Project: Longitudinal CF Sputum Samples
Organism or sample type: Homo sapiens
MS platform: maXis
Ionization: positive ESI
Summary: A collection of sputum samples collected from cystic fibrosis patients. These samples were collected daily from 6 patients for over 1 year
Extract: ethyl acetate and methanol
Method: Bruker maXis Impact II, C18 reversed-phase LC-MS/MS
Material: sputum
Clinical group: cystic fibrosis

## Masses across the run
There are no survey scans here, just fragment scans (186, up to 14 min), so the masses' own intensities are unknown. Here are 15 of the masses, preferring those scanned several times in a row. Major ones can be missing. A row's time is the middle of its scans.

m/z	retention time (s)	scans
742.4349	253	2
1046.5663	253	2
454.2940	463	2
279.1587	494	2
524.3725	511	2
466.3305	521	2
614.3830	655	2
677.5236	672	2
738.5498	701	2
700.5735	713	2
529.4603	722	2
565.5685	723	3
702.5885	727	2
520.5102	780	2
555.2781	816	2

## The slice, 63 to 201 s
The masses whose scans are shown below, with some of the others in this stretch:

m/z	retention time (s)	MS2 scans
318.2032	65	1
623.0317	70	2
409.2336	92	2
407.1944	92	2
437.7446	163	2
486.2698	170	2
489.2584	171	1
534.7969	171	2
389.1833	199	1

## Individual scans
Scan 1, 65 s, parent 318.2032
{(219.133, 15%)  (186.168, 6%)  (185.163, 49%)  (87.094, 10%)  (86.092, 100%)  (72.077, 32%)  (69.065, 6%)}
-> Ion formula C14H28N3O5+; adduct and structure open. A better scan would help confirm this. Much of the strong signal is not assigned to this ion.

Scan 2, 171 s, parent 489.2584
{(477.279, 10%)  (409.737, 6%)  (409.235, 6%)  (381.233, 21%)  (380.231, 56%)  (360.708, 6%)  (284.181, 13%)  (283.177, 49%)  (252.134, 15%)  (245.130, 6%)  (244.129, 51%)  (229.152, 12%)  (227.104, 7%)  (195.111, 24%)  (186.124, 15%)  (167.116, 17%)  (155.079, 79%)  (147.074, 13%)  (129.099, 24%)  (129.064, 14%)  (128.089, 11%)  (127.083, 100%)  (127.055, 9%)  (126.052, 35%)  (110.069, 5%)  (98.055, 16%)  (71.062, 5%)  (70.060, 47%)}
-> Ion formula probably C21H37N4O9+. The call may need more than this one scan.

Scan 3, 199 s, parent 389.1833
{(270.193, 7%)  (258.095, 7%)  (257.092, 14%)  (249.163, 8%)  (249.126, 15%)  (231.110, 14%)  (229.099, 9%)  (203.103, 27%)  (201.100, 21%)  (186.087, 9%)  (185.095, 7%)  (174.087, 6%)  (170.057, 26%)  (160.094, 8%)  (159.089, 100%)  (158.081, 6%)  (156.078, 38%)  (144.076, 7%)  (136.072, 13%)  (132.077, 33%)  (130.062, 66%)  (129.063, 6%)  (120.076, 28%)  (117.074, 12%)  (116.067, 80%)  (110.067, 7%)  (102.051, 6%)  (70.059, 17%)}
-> [M+H]+ of C19H24N4O5; probably NC(Cc1c[nH]c2ccccc12)C(=O)NC(CO)C(=O)N1CCCC1C(=O)O or a near isomer.
Peak assignments:
  257.092: C14H13N2O3+
  203.103: C8H15N2O4+
  186.087: C7H12N3O3+
  174.087: C6H12N3O3+
  170.057: C8H10O4+•
  156.078: C6H10N3O2+
  144.076: C5H10N3O2+
  136.072: C3H10N3O3+
  132.077: C4H10N3O2+
  130.062: C4H8N3O2+
  120.076: C3H10N3O2+

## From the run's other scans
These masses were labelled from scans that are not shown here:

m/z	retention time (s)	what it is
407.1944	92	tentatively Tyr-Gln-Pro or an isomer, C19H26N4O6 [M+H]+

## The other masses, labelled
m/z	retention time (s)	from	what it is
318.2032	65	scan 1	probably C14H28N3O5+ (the spectrum may be mixed)
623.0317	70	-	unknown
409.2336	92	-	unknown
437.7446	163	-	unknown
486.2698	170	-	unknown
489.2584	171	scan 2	tentatively C21H37N4O9+
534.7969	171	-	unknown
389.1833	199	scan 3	likely NC(Cc1c[nH]c2ccccc12)C(=O)NC(CO)C(=O)N1CCCC1C(=O)O or an isomer, C19H24N4O5 [M+H]+